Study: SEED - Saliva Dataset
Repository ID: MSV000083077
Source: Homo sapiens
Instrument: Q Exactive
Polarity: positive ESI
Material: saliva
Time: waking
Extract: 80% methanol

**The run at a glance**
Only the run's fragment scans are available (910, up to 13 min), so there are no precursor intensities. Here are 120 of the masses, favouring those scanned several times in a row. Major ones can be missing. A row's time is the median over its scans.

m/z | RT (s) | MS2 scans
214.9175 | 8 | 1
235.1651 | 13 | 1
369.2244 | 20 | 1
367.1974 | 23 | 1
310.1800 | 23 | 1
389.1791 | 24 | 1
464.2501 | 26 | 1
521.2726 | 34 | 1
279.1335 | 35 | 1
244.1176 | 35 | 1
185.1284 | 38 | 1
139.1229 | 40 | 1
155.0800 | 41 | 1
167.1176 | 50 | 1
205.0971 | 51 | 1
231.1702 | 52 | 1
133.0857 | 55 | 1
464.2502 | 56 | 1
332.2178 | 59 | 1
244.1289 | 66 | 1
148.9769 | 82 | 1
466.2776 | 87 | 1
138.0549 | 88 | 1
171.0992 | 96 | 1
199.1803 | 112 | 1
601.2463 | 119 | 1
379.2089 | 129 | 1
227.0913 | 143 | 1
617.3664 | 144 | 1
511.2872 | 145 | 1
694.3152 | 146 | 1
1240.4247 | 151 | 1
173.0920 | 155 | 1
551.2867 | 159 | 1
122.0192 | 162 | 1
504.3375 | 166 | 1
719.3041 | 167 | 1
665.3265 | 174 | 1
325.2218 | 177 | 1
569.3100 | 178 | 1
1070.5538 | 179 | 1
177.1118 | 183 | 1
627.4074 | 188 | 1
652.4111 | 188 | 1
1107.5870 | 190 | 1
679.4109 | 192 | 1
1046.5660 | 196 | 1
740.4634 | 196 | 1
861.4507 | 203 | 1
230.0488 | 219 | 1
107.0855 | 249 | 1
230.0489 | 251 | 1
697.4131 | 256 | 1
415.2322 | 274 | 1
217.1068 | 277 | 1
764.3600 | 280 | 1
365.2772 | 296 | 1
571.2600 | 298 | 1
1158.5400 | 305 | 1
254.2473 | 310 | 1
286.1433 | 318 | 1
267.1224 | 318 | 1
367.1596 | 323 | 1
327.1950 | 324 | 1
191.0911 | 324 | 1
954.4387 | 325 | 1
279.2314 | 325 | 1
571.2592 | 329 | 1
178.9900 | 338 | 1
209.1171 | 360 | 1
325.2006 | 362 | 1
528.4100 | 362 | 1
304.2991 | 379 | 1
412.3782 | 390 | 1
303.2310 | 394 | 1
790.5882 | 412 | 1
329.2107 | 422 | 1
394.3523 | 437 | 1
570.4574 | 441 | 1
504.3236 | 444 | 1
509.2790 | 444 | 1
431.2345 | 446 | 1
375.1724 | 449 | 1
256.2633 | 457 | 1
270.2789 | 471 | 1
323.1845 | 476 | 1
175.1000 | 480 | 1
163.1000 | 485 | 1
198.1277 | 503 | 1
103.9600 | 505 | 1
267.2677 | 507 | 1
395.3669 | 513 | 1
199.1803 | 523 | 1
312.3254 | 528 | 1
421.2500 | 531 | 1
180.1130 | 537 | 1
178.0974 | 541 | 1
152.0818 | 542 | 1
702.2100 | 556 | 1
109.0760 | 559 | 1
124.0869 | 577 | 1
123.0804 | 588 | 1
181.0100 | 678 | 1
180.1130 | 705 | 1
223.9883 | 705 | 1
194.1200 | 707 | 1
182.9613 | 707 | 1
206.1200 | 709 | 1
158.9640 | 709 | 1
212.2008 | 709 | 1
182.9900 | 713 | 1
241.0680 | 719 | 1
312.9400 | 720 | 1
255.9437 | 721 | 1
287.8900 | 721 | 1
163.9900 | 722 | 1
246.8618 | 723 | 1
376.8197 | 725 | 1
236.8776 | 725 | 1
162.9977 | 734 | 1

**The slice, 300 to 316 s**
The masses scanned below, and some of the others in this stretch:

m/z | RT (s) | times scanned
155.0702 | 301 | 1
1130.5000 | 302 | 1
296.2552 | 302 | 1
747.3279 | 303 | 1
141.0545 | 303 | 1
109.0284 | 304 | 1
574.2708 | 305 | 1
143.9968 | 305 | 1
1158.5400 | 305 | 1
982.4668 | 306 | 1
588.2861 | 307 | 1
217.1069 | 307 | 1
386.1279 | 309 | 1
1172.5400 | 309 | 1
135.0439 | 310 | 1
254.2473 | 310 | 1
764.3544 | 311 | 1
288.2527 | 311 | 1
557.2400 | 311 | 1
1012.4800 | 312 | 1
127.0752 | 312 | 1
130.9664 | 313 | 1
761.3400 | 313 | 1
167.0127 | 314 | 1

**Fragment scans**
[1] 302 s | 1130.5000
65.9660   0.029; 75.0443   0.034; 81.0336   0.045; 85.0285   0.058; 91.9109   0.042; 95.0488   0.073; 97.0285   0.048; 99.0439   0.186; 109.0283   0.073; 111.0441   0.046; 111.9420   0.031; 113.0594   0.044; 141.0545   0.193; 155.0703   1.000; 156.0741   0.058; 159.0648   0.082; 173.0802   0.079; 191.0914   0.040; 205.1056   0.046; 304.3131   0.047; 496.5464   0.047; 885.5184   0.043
Low-mass fragments fit 155.0703 C8H11O3+, 141.0545 C7H9O3+, 109.0283 C6H5O2+, 99.0439 C5H7O2+, 85.0285 C4H5O2+. No formula scored well. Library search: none.

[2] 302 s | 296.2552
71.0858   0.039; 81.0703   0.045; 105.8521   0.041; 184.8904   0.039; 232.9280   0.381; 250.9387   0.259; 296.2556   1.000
Likely inorganic or metal-containing ion. A better scan would help confirm this. (p = 0.78)

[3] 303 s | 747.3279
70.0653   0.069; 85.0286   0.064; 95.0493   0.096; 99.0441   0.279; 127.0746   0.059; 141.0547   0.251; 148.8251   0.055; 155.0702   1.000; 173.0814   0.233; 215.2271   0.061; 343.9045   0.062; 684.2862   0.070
Ion formula probably C31H55O20+. Another ion of the same compound would help confirm this. (p = 0.69).
Annotated peaks:
  173.0814 = C8H13O4+
  155.0702 = C8H11O3+
  141.0547 = C7H9O3+
  127.0746 = C7H11O2+
  99.0441 = C5H7O2+
  95.0493 = C6H7O+
  85.0286 = C4H5O2+

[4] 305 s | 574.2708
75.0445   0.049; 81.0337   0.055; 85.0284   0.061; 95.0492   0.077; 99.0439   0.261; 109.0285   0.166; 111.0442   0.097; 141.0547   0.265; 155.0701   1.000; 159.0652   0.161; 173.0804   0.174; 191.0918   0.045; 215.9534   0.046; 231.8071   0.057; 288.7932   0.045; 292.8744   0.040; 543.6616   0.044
Likely formula C23H40O15 ([M+NH4]+, ion C23H44NO15+). (p = 0.80).
Annotated peaks:
  191.0918 = C8H15O5+
  173.0804 = C8H13O4+
  159.0652 = C7H11O4+
  155.0701 = C8H11O3+
  141.0547 = C7H9O3+
  111.0442 = C6H7O2+
  109.0285 = C6H5O2+
  99.0439 = C5H7O2+
  95.0492 = C6H7O+
  85.0284 = C4H5O2+
  81.0337 = C5H5O+
  75.0445 = C3H7O2+

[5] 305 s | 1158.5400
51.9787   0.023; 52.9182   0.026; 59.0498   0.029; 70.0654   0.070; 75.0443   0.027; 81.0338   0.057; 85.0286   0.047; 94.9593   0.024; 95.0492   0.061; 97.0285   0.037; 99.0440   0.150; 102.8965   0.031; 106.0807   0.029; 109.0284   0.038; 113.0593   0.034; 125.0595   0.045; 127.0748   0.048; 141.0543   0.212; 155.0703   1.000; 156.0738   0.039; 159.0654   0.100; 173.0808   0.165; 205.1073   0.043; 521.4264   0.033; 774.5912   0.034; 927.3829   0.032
Ion formula probably C48H88NO30+. (p = 0.58).
Annotated peaks:
  205.1073 = C9H17O5+
  173.0808 = C8H13O4+
  159.0654 = C7H11O4+
  155.0703 = C8H11O3+
  141.0543 = C7H9O3+
  127.0748 = C7H11O2+
  125.0595 = C7H9O2+
  99.0440 = C5H7O2+
  95.0492 = C6H7O+
  85.0286 = C4H5O2+
  81.0338 = C5H5O+

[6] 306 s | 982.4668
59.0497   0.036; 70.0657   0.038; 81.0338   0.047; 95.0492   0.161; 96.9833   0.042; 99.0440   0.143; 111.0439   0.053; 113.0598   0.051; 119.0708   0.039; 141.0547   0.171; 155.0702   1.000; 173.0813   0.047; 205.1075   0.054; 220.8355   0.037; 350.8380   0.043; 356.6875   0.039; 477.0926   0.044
Low-mass fragments fit 155.0702 C8H11O3+, 141.0547 C7H9O3+, 113.0598 C6H9O2+, 111.0439 C6H7O2+, 99.0440 C5H7O2+, 95.0492 C6H7O+. No formula scored well. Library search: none.

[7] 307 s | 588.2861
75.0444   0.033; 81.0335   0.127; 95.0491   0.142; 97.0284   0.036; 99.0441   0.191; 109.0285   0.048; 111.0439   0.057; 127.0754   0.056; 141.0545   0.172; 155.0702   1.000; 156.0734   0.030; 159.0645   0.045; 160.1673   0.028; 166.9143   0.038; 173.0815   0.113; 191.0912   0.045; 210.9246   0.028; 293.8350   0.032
Ion formula probably C24H46NO15+. (p = 0.67).
Annotated peaks:
  191.0912 = C8H15O5+
  173.0815 = C8H13O4+
  159.0645 = C7H11O4+
  155.0702 = C8H11O3+
  141.0545 = C7H9O3+
  127.0754 = C7H11O2+
  111.0439 = C6H7O2+
  109.0285 = C6H5O2+
  99.0441 = C5H7O2+
  95.0491 = C6H7O+
  81.0335 = C5H5O+

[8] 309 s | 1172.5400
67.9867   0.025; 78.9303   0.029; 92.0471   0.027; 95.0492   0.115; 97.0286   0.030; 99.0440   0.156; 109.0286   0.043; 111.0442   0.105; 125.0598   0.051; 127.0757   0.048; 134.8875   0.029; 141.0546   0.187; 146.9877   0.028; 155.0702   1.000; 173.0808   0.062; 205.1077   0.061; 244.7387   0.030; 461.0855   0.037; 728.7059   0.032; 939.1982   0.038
Low-mass fragments fit 155.0702 C8H11O3+, 141.0546 C7H9O3+, 125.0598 C7H9O2+, 111.0442 C6H7O2+, 99.0440 C5H7O2+, 95.0492 C6H7O+. No formula scored well. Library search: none.

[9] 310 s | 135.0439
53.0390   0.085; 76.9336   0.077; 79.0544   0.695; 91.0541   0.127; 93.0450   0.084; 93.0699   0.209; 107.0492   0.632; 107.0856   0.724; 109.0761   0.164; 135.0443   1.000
The ion is C8H7O2+. (p = 1.00).
Annotated peaks:
  135.0443 = C8H7O2+ precursor
  107.0492 = C7H7O+ loss of CO
  91.0541 = C7H7+ loss of CO2
  79.0544 = C6H7+ loss of C2O2
  53.0390 = C4H5+ loss of C4H2O2

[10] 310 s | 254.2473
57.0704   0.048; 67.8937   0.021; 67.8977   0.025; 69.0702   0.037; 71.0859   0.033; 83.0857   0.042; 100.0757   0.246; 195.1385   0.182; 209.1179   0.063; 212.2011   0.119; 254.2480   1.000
Ion formula probably C16H32NO+. (p = 0.80).
Annotated peaks:
  254.2480 = C16H32NO+ precursor
  212.2011 = C13H26NO+ loss of C3H6
  100.0757 = C5H10NO+
  83.0857 = C6H11+
  71.0859 = C5H11+
  69.0702 = C5H9+
  57.0704 = C4H9+

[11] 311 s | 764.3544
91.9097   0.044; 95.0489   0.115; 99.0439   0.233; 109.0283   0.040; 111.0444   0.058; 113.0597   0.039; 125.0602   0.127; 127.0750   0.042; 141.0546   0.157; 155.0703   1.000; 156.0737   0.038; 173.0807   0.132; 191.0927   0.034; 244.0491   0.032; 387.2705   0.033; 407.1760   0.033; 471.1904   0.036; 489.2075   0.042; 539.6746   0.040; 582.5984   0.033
Likely formula C31H54O20 ([M+NH4]+, ion C31H58NO20+). (p = 0.83).
Annotated peaks:
  173.0807 = C8H13O4+
  155.0703 = C8H11O3+
  141.0546 = C7H9O3+
  127.0750 = C7H11O2+
  125.0602 = C7H9O2+
  111.0444 = C6H7O2+
  99.0439 = C5H7O2+
  95.0489 = C6H7O+

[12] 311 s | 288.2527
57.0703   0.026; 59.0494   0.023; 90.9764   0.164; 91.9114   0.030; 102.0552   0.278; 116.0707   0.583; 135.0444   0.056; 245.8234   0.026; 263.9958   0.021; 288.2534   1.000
Likely 2-(dodecylamino)-3-hydroxybutanoic acid, CCCCCCCCCCCCNC(C(=O)O)C(C)O or a close isomer (C16H33NO3, [M+H]+). (p = 0.79). Likely class: Carboxylic acids and derivatives.
Annotated peaks:
  288.2534 = C16H34NO3+ precursor
  116.0707 = C5H10NO2+
  102.0552 = C4H8NO2+
  57.0703 = C4H9+
Ranked candidates for C16H33NO3 [M+H]+:
  2-(dodecylamino)-3-hydroxybutanoic acid, CCCCCCCCCCCCNC(C(=O)O)C(C)O (35%)
  3-[2-hydroxydodecyl(methyl)amino]propanoic acid, CCCCCCCCCCC(O)CN(C)CCC(=O)O (6%)
  other (59%)

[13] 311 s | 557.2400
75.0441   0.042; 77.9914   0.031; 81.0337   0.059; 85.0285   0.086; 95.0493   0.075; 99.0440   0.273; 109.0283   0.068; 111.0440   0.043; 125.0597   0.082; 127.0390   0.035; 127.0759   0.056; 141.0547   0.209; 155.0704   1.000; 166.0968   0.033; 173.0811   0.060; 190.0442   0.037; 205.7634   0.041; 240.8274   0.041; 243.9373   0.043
Low-mass fragments fit 173.0811 C8H13O4+, 155.0704 C8H11O3+, 141.0547 C7H9O3+, 127.0759 C7H11O2+, 125.0597 C7H9O2+, 109.0283 C6H5O2+, 99.0440 C5H7O2+, 95.0493 C6H7O+, 85.0285 C4H5O2+, 81.0337 C5H5O+. Formula candidates: C27H41O10S+ 0.12. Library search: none.

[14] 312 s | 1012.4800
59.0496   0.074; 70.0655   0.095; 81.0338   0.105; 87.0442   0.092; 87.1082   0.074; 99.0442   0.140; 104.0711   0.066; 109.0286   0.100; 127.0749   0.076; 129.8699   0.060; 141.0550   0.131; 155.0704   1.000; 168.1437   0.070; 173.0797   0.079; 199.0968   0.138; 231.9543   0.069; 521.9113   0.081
Low-mass fragments fit 155.0704 C8H11O3+, 141.0550 C7H9O3+, 109.0286 C6H5O2+, 104.0711 C4H10NO2+, 99.0442 C5H7O2+, 87.0442 C4H7O2+, 81.0338 C5H5O+, 70.0655 C4H8N+, 59.0496 C3H7O+. No formula scored well. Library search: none.

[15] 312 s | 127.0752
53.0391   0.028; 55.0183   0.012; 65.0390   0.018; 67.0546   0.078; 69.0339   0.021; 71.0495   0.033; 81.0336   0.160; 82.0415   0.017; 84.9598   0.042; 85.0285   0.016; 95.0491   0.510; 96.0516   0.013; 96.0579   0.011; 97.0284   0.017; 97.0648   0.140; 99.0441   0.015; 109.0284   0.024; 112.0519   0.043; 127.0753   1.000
Likely formula C7H10O2 ([M+H]+, ion C7H11O2+). (p = 0.75).
Annotated peaks:
  127.0753 = C7H11O2+ precursor
  97.0648 = C6H9O+ loss of CH2O
  95.0491 = C6H7O+ loss of CH4O
  81.0336 = C5H5O+ loss of C2H6O
  71.0495 = C4H7O+ loss of C3H4O
  69.0339 = C4H5O+ loss of C3H6O
  67.0546 = C5H7+ loss of C2H4O2
  53.0391 = C4H5+ loss of C3H6O2

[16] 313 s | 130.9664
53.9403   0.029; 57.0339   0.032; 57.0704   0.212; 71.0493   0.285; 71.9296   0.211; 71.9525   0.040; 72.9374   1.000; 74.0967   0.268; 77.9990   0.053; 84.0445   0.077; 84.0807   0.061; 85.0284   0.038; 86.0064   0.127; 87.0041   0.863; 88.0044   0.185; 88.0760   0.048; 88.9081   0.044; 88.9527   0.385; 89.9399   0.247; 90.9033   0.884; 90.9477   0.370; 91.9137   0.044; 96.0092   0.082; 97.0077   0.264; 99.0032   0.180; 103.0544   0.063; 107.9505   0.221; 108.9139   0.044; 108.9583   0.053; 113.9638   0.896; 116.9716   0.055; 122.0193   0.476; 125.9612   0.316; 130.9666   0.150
Likely iron adduct ion: FeC2H5NO2+. (p = 0.97)

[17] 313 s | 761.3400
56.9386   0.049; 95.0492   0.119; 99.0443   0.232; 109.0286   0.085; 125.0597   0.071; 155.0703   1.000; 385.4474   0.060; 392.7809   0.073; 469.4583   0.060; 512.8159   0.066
Low-mass fragments fit 155.0703 C8H11O3+, 125.0597 C7H9O2+, 109.0286 C6H5O2+, 99.0443 C5H7O2+, 95.0492 C6H7O+. No formula scored well. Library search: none.

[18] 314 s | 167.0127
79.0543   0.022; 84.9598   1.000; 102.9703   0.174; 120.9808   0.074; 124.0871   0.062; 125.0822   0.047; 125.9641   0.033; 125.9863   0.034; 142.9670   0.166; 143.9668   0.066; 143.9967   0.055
Likely calcium adduct ion: CaC5H7N2O2+. (p = 0.86)

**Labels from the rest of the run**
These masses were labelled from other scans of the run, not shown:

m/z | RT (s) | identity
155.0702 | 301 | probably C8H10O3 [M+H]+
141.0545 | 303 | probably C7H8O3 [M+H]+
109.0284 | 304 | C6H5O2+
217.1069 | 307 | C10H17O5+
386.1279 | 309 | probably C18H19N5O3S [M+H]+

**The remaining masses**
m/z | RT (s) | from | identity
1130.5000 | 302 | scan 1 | unknown
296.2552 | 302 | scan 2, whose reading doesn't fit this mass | unknown
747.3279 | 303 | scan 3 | tentatively C31H55O20+
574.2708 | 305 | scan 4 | probably C23H40O15 [M+NH4]+
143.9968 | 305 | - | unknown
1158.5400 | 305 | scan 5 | tentatively C48H88NO30+
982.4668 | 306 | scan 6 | unknown
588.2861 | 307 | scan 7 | tentatively C24H46NO15+
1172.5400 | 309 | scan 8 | unknown
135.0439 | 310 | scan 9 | C8H7O2+
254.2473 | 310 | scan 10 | tentatively C16H32NO+
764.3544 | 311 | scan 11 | probably C31H54O20 [M+NH4]+
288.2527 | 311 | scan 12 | likely 2-(dodecylamino)-3-hydroxybutanoic acid or an isomer, C16H33NO3 [M+H]+
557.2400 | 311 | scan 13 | unknown
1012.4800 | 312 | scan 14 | unknown
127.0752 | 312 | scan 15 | probably C7H10O2 [M+H]+
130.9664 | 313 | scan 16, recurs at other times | probably an iron adduct ion (perhaps background, or a peak's tail)
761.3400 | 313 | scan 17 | unknown
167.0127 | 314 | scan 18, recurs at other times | probably a calcium adduct ion (perhaps background, or a peak's tail)